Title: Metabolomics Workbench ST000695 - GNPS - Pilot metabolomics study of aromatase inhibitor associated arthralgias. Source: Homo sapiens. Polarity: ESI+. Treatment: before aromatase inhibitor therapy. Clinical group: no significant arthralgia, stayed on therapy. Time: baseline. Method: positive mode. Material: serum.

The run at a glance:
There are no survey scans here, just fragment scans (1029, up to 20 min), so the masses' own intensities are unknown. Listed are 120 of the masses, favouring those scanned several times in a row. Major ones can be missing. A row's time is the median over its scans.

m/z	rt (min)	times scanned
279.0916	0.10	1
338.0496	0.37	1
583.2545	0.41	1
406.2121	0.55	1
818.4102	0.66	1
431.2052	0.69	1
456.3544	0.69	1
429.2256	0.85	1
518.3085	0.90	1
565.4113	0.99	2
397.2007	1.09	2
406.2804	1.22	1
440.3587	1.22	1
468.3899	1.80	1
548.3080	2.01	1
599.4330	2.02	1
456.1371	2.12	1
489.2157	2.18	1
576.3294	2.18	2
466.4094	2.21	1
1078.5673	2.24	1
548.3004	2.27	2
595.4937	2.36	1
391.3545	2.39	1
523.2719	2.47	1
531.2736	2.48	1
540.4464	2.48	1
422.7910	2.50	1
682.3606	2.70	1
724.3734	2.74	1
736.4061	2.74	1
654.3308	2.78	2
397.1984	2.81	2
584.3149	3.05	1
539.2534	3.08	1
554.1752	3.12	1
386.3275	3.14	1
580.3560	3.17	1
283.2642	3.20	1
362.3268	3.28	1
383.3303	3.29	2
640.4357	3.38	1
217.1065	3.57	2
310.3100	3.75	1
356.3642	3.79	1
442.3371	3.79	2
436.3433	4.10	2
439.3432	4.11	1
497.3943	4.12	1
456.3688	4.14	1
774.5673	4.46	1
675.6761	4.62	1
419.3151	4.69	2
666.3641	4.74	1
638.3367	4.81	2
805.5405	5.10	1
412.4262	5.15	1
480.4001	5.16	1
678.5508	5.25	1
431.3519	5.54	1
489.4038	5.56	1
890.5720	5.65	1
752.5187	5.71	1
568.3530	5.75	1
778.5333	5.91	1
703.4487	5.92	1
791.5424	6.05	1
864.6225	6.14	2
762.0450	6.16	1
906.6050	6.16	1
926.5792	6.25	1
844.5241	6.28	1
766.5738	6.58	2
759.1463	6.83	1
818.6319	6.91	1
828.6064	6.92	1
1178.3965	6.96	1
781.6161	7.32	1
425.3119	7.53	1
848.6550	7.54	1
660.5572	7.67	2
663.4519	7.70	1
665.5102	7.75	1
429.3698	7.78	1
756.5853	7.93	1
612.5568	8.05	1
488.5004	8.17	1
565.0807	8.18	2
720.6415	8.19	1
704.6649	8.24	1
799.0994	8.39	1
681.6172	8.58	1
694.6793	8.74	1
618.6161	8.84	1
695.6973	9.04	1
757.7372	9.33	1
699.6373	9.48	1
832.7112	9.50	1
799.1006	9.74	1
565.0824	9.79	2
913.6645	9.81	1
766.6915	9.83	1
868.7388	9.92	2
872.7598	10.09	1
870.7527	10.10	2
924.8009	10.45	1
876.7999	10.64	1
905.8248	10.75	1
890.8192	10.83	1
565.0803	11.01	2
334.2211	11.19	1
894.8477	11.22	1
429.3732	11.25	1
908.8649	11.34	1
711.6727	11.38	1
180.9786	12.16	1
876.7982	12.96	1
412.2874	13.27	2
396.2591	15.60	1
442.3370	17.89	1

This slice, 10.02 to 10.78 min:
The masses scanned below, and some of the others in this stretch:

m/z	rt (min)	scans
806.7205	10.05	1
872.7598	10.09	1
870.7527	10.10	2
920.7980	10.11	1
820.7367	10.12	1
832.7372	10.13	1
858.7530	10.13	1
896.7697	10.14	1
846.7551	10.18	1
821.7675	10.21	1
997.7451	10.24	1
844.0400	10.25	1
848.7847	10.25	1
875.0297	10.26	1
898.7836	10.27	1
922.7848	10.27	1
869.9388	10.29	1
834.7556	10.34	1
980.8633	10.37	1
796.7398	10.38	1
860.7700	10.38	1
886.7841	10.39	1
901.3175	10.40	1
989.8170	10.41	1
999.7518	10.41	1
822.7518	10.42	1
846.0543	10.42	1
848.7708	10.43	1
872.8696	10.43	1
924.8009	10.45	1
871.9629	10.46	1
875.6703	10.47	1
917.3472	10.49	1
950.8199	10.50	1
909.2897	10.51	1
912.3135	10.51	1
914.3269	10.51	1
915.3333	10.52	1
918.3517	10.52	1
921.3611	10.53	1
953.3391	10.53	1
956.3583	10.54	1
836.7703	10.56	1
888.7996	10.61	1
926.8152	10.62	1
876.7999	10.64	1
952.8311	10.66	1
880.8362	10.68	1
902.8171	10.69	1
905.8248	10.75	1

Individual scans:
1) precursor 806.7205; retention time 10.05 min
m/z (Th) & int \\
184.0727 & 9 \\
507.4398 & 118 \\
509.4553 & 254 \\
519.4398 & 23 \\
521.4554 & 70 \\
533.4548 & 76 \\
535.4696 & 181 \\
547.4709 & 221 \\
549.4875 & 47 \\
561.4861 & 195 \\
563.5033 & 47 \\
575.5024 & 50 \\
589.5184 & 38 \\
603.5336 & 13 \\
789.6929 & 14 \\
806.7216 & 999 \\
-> triacylglycerol; TG 47:2; C50H92O6; [M+NH4]+.
Fragment ions:
- 806.7216 C50H96NO6+ (precursor)
- 789.6929 C50H93O6+ (loss of NH3)
- 603.5336 C39H71O4+
- 589.5184 C38H69O4+
- 575.5024 C37H67O4+
- 563.5033 C36H67O4+
- 561.4861 C36H65O4+
- 549.4875 C35H65O4+
- 547.4709 C35H63O4+
- 535.4696 C34H63O4+
- 533.4548 C34H61O4+
- 521.4554 C33H61O4+
- 519.4398 C33H59O4+
- 509.4553 C32H61O4+
- 507.4398 C32H59O4+

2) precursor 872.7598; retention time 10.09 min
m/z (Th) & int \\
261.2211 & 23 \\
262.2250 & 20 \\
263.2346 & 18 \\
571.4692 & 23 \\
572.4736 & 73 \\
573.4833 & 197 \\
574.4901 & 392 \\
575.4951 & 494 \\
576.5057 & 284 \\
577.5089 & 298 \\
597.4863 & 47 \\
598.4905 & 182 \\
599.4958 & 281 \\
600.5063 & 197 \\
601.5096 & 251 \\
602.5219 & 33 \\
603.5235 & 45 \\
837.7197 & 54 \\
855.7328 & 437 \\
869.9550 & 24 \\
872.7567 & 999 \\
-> Composition C55H100NO6+; not identified further. Class: Glycerolipids. What was isolated is the M+2 isotope of that ion.

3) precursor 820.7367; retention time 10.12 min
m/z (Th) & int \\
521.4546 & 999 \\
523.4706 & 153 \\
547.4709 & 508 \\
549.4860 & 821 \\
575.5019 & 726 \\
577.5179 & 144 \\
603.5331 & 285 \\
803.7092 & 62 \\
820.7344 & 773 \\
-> Lipid: TG 48:2 (C51H94O6, [M+NH4]+). Sum composition; the individual chains are not resolved.
Fragment ions:
- 820.7344 C51H98NO6+ (precursor)
- 803.7092 C51H95O6+ (loss of NH3)
- 603.5331 C39H71O4+
- 577.5179 C37H69O4+
- 575.5019 C37H67O4+
- 549.4860 C35H65O4+
- 547.4709 C35H63O4+
- 523.4706 C33H63O4+
- 521.4546 C33H61O4+

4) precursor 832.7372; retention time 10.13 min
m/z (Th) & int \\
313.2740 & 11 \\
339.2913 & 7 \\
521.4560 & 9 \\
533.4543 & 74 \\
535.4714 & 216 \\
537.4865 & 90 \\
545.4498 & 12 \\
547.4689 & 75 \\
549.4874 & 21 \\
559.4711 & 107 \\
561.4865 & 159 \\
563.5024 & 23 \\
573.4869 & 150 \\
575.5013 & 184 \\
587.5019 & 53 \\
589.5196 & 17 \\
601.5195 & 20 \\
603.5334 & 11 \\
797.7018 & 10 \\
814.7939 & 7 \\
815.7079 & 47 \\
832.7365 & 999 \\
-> Lipid: TG 49:3 (C52H94O6, [M+NH4]+).
Fragment ions:
- 832.7365 C52H98NO6+ (precursor)
- 815.7079 C52H95O6+ (loss of NH3)
- 797.7018 C52H93O5+ (loss of H2O + NH3)
- 603.5334 C39H71O4+
- 601.5195 C39H69O4+
- 589.5196 C38H69O4+
- 587.5019 C38H67O4+
- 575.5013 C37H67O4+
- 573.4869 C37H65O4+
- 563.5024 C36H67O4+
- 561.4865 C36H65O4+
- 559.4711 C36H63O4+
- 549.4874 C35H65O4+
- 547.4689 C35H63O4+
- 537.4865 C34H65O4+
- 535.4714 C34H63O4+
- 533.4543 C34H61O4+
- 521.4560 C33H61O4+
- 313.2740 C19H37O3+

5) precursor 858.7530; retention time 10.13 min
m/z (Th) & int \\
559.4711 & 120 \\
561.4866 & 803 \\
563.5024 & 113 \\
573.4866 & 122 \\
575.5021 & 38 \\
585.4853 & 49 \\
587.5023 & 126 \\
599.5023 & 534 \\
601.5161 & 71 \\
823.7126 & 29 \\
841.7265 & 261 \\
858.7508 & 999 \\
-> Lipid: TG 51:4 (C54H96O6, [M+NH4]+).
Fragment ions:
- 858.7508 C54H100NO6+ (precursor)
- 841.7265 C54H97O6+ (loss of NH3)
- 601.5161 C39H69O4+
- 599.5023 C39H67O4+
- 587.5023 C38H67O4+
- 585.4853 C38H65O4+
- 575.5021 C37H67O4+
- 573.4866 C37H65O4+
- 563.5024 C36H67O4+
- 561.4866 C36H65O4+
- 559.4711 C36H63O4+

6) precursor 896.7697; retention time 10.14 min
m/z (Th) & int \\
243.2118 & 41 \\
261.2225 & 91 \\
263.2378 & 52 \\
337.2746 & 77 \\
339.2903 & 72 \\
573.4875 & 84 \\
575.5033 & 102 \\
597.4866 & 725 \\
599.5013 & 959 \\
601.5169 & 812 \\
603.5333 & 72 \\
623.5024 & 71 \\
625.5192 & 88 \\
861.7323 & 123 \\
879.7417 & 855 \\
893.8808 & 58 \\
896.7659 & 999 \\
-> [M+NH4]+ of TG 54:6, C57H98O6 (rule-based lipid annotation).
Fragment ions:
- 896.7659 C57H102NO6+ (precursor)
- 879.7417 C57H99O6+ (loss of NH3)
- 861.7323 C57H97O5+ (loss of H2O + NH3)
- 625.5192 C41H69O4+
- 623.5024 C41H67O4+
- 603.5333 C39H71O4+
- 601.5169 C39H69O4+
- 599.5013 C39H67O4+
- 597.4866 C39H65O4+
- 575.5033 C37H67O4+
- 573.4875 C37H65O4+
- 339.2903 C21H39O3+
- 337.2746 C21H37O3+
- 263.2378 C18H31O+
- 261.2225 C18H29O+
- 243.2118 C18H27+

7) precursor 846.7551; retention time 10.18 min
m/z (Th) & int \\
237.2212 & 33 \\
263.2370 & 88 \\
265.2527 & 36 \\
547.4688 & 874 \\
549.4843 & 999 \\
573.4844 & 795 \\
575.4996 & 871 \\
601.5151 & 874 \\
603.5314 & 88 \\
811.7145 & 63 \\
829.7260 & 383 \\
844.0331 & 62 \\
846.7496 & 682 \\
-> triacylglycerol; TG 50:3; C53H96O6; [M+NH4]+.
Fragment ions:
- 846.7496 C53H100NO6+ (precursor)
- 829.7260 C53H97O6+ (loss of NH3)
- 811.7145 C53H95O5+ (loss of H2O + NH3)
- 603.5314 C39H71O4+
- 573.4844 C37H65O4+
- 263.2370 C18H31O+

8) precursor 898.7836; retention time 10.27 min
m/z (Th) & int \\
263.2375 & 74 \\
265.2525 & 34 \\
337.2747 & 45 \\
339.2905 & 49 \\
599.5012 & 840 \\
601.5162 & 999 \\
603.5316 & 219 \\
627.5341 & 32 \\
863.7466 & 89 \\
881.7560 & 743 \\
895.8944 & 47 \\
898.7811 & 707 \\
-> Level 3: TG 54:5 | C57H100O6 | [M+NH4]+.
Fragment ions:
- 898.7811 C57H104NO6+ (precursor)
- 881.7560 C57H101O6+ (loss of NH3)
- 863.7466 C57H99O5+ (loss of H2O + NH3)
- 603.5316 C39H71O4+
- 601.5162 C39H69O4+
- 599.5012 C39H67O4+
- 339.2905 C21H39O3+
- 337.2747 C21H37O3+
- 263.2375 C18H31O+

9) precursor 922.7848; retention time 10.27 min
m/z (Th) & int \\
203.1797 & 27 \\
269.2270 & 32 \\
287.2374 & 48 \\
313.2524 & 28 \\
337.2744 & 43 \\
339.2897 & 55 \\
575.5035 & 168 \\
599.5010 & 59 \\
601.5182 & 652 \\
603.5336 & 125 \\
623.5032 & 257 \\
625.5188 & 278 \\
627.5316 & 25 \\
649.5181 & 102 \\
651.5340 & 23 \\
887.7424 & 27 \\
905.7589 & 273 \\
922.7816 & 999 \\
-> [M+NH4]+ of TG 56:7, C59H100O6 (rule-based lipid annotation).
Fragment ions:
- 922.7816 C59H104NO6+ (precursor)
- 905.7589 C59H101O6+ (loss of NH3)
- 649.5181 C43H69O4+
- 625.5188 C41H69O4+
- 623.5032 C41H67O4+
- 603.5336 C39H71O4+
- 601.5182 C39H69O4+
- 599.5010 C39H67O4+
- 575.5035 C37H67O4+
- 339.2897 C21H39O3+
- 337.2744 C21H37O3+
- 313.2524 C22H33O+
- 287.2374 C20H31O+
- 269.2270 C20H29+
- 203.1797 C15H23+

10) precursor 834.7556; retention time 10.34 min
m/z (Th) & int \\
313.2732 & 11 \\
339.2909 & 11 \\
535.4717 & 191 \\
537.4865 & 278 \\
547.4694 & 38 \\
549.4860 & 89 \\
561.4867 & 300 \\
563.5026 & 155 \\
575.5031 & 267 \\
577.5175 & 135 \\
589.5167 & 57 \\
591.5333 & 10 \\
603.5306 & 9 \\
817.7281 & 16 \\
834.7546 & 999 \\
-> triacylglycerol; TG 49:2; C52H96O6; [M+NH4]+.
Fragment ions:
- 834.7546 C52H100NO6+ (precursor)
- 817.7281 C52H97O6+ (loss of NH3)
- 589.5167 C38H69O4+
- 577.5175 C37H69O4+
- 575.5031 C37H67O4+
- 563.5026 C36H67O4+
- 561.4867 C36H65O4+
- 549.4860 C35H65O4+
- 547.4694 C35H63O4+
- 537.4865 C34H65O4+
- 535.4717 C34H63O4+

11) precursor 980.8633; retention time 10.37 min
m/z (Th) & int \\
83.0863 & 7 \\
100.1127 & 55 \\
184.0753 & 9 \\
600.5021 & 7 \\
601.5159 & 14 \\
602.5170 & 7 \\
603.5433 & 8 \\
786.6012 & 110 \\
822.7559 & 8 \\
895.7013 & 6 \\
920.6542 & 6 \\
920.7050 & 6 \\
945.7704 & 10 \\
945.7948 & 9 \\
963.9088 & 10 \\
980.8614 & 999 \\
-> Best ion formula, uncertain: C63H114NO6+. This scan alone may not settle the call.

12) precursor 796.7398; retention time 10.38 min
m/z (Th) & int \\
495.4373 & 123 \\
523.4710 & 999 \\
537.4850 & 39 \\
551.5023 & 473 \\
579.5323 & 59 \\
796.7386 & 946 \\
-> Lipid: TG 46:0 (C49H94O6, [M+NH4]+).
Fragment ions:
- 796.7386 C49H98NO6+ (precursor)
- 579.5323 C37H71O4+
- 551.5023 C35H67O4+
- 523.4710 C33H63O4+

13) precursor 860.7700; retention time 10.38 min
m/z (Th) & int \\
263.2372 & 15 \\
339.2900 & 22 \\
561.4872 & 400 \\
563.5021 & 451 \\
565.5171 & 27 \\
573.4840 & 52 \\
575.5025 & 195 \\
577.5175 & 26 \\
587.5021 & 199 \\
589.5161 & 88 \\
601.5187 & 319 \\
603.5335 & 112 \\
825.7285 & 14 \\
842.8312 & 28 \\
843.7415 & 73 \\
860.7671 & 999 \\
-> [M+NH4]+ of TG 51:3, C54H98O6 (rule-based lipid annotation).
Fragment ions:
- 860.7671 C54H102NO6+ (precursor)
- 843.7415 C54H99O6+ (loss of NH3)
- 603.5335 C39H71O4+
- 601.5187 C39H69O4+
- 589.5161 C38H69O4+
- 587.5021 C38H67O4+
- 577.5175 C37H69O4+
- 575.5025 C37H67O4+
- 565.5171 C36H69O4+
- 563.5021 C36H67O4+
- 561.4872 C36H65O4+
- 339.2900 C21H39O3+

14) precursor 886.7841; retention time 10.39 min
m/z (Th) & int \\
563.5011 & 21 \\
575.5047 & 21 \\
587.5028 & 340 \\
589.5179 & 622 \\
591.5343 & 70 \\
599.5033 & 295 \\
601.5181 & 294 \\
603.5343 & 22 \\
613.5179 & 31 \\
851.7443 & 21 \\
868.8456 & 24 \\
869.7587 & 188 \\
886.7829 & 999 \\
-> triacylglycerol; TG 53:4; C56H100O6; [M+NH4]+.
Fragment ions:
- 886.7829 C56H104NO6+ (precursor)
- 869.7587 C56H101O6+ (loss of NH3)
- 613.5179 C40H69O4+
- 601.5181 C39H69O4+
- 599.5033 C39H67O4+
- 591.5343 C38H71O4+
- 589.5179 C38H69O4+
- 587.5028 C38H67O4+

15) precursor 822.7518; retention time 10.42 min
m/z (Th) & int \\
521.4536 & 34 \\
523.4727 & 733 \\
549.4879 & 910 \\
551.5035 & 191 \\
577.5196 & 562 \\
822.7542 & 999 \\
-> triacylglycerol; TG 48:1; C51H96O6; [M+NH4]+. Only the total of carbons and double bonds is known.
Fragment ions:
- 822.7542 C51H100NO6+ (precursor)
- 577.5196 C37H69O4+
- 551.5035 C35H67O4+
- 549.4879 C35H65O4+
- 523.4727 C33H63O4+

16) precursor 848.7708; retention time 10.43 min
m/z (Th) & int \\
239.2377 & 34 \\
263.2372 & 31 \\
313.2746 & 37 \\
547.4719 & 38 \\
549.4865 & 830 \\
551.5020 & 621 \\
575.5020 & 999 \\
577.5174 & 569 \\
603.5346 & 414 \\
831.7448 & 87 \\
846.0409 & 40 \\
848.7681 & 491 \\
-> Lipid: TG 50:2 (C53H98O6, [M+NH4]+). Only the total of carbons and double bonds is known.
Fragment ions:
- 848.7681 C53H102NO6+ (precursor)
- 831.7448 C53H99O6+ (loss of NH3)
- 603.5346 C39H71O4+
- 577.5174 C37H69O4+
- 575.5020 C37H67O4+
- 551.5020 C35H67O4+
- 549.4865 C35H65O4+

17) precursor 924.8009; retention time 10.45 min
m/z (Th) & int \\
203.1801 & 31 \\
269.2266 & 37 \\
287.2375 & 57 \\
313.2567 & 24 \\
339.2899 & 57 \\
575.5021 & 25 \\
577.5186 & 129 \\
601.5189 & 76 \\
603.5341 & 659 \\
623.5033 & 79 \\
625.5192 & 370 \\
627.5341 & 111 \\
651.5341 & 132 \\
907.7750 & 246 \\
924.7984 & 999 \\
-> Level 3: TG 56:6 | C59H102O6 | [M+NH4]+. Only the total of carbons and double bonds is known.
Fragment ions:
- 924.7984 C59H106NO6+ (precursor)
- 907.7750 C59H103O6+ (loss of NH3)
- 651.5341 C43H71O4+
- 627.5341 C41H71O4+
- 625.5192 C41H69O4+
- 623.5033 C41H67O4+
- 603.5341 C39H71O4+
- 601.5189 C39H69O4+
- 577.5186 C37H69O4+
- 339.2899 C21H39O3+
- 287.2375 C20H31O+
- 269.2266 C20H29+
- 203.1801 C15H23+

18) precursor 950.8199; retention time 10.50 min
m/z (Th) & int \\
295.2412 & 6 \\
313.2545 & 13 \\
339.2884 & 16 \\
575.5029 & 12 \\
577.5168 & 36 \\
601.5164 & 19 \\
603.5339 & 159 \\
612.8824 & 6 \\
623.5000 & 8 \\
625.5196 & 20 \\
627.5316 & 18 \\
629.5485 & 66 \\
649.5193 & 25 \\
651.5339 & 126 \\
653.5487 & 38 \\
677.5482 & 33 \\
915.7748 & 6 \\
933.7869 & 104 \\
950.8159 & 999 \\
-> Lipid: TG 58:7 (C61H104O6, [M+NH4]+).
Fragment ions:
- 950.8159 C61H108NO6+ (precursor)
- 933.7869 C61H105O6+ (loss of NH3)
- 915.7748 C61H103O5+ (loss of H2O + NH3)
- 677.5482 C45H73O4+
- 653.5487 C43H73O4+
- 651.5339 C43H71O4+
- 649.5193 C43H69O4+
- 629.5485 C41H73O4+
- 627.5316 C41H71O4+
- 625.5196 C41H69O4+
- 623.5000 C41H67O4+
- 603.5339 C39H71O4+
- 601.5164 C39H69O4+
- 577.5168 C37H69O4+
- 575.5029 C37H67O4+
- 339.2884 C21H39O3+
- 313.2545 C22H33O+

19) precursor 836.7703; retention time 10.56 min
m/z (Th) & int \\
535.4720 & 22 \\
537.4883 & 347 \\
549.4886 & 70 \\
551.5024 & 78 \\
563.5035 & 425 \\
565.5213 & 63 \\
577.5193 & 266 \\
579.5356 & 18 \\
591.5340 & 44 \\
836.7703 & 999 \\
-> [M+NH4]+ of TG 49:1, C52H98O6 (rule-based lipid annotation).
Fragment ions:
- 836.7703 C52H102NO6+ (precursor)
- 591.5340 C38H71O4+
- 579.5356 C37H71O4+
- 577.5193 C37H69O4+
- 565.5213 C36H69O4+
- 563.5035 C36H67O4+
- 551.5024 C35H67O4+
- 549.4886 C35H65O4+
- 537.4883 C34H65O4+
- 535.4720 C34H63O4+

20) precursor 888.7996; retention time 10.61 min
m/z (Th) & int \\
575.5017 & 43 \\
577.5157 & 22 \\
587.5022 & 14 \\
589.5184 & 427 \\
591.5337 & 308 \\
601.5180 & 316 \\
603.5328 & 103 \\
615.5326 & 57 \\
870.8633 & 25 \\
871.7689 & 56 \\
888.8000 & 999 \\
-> triacylglycerol; TG 53:3; C56H102O6; [M+NH4]+.
Fragment ions:
- 888.8000 C56H106NO6+ (precursor)
- 615.5326 C40H71O4+
- 603.5328 C39H71O4+
- 601.5180 C39H69O4+
- 591.5337 C38H71O4+
- 589.5184 C38H69O4+
- 577.5157 C37H69O4+
- 575.5017 C37H67O4+

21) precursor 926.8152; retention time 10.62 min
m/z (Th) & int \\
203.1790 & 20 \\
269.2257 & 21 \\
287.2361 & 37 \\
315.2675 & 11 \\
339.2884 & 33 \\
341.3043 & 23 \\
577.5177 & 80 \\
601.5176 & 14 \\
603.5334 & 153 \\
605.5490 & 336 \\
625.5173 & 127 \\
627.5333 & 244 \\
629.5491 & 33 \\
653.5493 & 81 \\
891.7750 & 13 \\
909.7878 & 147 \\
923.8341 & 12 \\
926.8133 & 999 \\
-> [M+NH4]+ of TG 56:5, C59H104O6 (rule-based lipid annotation).
Fragment ions:
- 926.8133 C59H108NO6+ (precursor)
- 909.7878 C59H105O6+ (loss of NH3)
- 653.5493 C43H73O4+
- 629.5491 C41H73O4+
- 627.5333 C41H71O4+
- 625.5173 C41H69O4+
- 605.5490 C39H73O4+
- 603.5334 C39H71O4+
- 601.5176 C39H69O4+
- 577.5177 C37H69O4+
- 341.3043 C21H41O3+
- 339.2884 C21H39O3+
- 287.2361 C20H31O+
- 269.2257 C20H29+
- 203.1790 C15H23+

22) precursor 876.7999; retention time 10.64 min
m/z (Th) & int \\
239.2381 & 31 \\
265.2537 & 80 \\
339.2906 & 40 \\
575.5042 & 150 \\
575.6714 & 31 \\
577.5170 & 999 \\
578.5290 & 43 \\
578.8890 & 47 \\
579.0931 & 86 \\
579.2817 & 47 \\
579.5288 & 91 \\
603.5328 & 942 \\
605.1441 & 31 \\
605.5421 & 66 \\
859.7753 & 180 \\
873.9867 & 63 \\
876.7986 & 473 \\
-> [M+NH4]+ of TG 52:2, C55H102O6 (rule-based lipid annotation).
Fragment ions:
- 876.7986 C55H106NO6+ (precursor)
- 859.7753 C55H103O6+ (loss of NH3)
- 603.5328 C39H71O4+
- 577.5170 C37H69O4+
- 575.5042 C37H67O4+
- 265.2537 C18H33O+

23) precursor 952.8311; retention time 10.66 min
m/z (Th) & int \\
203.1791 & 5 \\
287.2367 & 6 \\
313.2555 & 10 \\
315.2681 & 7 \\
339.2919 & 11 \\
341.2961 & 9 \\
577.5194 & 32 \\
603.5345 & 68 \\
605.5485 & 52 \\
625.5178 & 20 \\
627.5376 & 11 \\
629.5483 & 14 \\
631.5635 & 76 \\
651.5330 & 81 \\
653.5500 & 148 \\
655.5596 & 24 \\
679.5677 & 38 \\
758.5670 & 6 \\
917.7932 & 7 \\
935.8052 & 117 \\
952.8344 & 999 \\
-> [M+NH4]+ of TG 58:6, C61H106O6 (rule-based lipid annotation).
Fragment ions:
- 952.8344 C61H110NO6+ (precursor)
- 935.8052 C61H107O6+ (loss of NH3)
- 917.7932 C61H105O5+ (loss of H2O + NH3)
- 679.5677 C45H75O4+
- 655.5596 C42H73NO4+•
- 653.5500 C43H73O4+
- 651.5330 C43H71O4+
- 631.5635 C41H75O4+
- 629.5483 C41H73O4+
- 627.5376 C41H71O4+
- 625.5178 C41H69O4+
- 605.5485 C39H73O4+
- 603.5345 C39H71O4+
- 577.5194 C37H69O4+
- 339.2919 C21H39O3+
- 315.2681 C22H35O+
- 313.2555 C22H33O+
- 287.2367 C20H31O+

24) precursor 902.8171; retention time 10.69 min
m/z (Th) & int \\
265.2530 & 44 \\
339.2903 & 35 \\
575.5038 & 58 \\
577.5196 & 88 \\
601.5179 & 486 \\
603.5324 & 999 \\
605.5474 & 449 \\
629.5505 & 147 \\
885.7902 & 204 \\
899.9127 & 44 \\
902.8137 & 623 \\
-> [M+NH4]+ of TG 54:3, C57H104O6 (rule-based lipid annotation).
Fragment ions:
- 902.8137 C57H108NO6+ (precursor)
- 885.7902 C57H105O6+ (loss of NH3)
- 629.5505 C41H73O4+
- 605.5474 C39H73O4+
- 603.5324 C39H71O4+
- 601.5179 C39H69O4+
- 577.5196 C37H69O4+
- 575.5038 C37H67O4+
- 265.2530 C18H33O+

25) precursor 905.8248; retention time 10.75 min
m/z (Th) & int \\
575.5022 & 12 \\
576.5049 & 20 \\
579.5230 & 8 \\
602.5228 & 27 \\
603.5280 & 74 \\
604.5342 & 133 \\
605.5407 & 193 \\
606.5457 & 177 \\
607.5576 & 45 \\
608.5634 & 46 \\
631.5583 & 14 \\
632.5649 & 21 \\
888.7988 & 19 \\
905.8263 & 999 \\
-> Best ion formula, uncertain: C56H109N2O6+. This ion alone may not settle the call.
Fragment ions:
- 905.8263 C56H109N2O6+ (precursor)
- 888.7988 C56H106NO6+ (loss of NH3)
- 632.5649 C40H74NO4+
- 631.5583 C36H75N2O6+
- 608.5634 C38H74NO4+
- 606.5457 C38H72NO4+
- 605.5407 C38H71NO4+•
- 604.5342 C38H70NO4+
- 603.5280 C34H71N2O6+

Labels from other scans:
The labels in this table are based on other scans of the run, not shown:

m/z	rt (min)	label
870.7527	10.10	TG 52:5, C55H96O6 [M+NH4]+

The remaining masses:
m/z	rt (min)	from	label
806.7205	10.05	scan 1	TG 47:2, C50H92O6 [M+NH4]+
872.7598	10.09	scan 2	perhaps an isotope peak of C55H100NO6+
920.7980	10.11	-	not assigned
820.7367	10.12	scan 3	TG 48:2, C51H94O6 [M+NH4]+
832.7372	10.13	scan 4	TG 49:3, C52H94O6 [M+NH4]+
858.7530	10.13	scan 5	TG 51:4, C54H96O6 [M+NH4]+
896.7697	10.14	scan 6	TG 54:6, C57H98O6 [M+NH4]+
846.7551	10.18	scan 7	TG 50:3, C53H96O6 [M+NH4]+
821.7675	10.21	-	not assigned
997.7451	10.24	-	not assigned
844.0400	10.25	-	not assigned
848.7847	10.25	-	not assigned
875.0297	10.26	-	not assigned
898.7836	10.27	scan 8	TG 54:5, C57H100O6 [M+NH4]+
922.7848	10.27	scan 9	TG 56:7, C59H100O6 [M+NH4]+
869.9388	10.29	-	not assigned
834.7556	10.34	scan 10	TG 49:2, C52H96O6 [M+NH4]+
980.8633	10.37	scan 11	tentatively C63H114NO6+
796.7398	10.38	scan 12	TG 46:0, C49H94O6 [M+NH4]+
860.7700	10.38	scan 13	TG 51:3, C54H98O6 [M+NH4]+
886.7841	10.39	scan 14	TG 53:4, C56H100O6 [M+NH4]+
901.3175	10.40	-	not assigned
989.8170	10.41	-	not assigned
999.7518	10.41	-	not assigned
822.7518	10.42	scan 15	TG 48:1, C51H96O6 [M+NH4]+
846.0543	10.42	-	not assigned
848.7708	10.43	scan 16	TG 50:2, C53H98O6 [M+NH4]+
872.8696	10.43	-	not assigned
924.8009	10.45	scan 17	TG 56:6, C59H102O6 [M+NH4]+
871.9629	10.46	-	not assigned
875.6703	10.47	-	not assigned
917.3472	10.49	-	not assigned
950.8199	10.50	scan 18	TG 58:7, C61H104O6 [M+NH4]+
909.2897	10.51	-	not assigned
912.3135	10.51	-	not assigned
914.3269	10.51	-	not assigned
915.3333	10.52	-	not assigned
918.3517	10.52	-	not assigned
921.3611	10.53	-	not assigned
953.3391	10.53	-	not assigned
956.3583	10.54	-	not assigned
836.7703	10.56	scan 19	TG 49:1, C52H98O6 [M+NH4]+
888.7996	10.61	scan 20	TG 53:3, C56H102O6 [M+NH4]+
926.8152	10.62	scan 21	TG 56:5, C59H104O6 [M+NH4]+
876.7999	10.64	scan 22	TG 52:2, C55H102O6 [M+NH4]+
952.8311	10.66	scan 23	TG 58:6, C61H106O6 [M+NH4]+
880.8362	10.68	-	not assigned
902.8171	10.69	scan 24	TG 54:3, C57H104O6 [M+NH4]+
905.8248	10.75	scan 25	tentatively C56H109N2O6+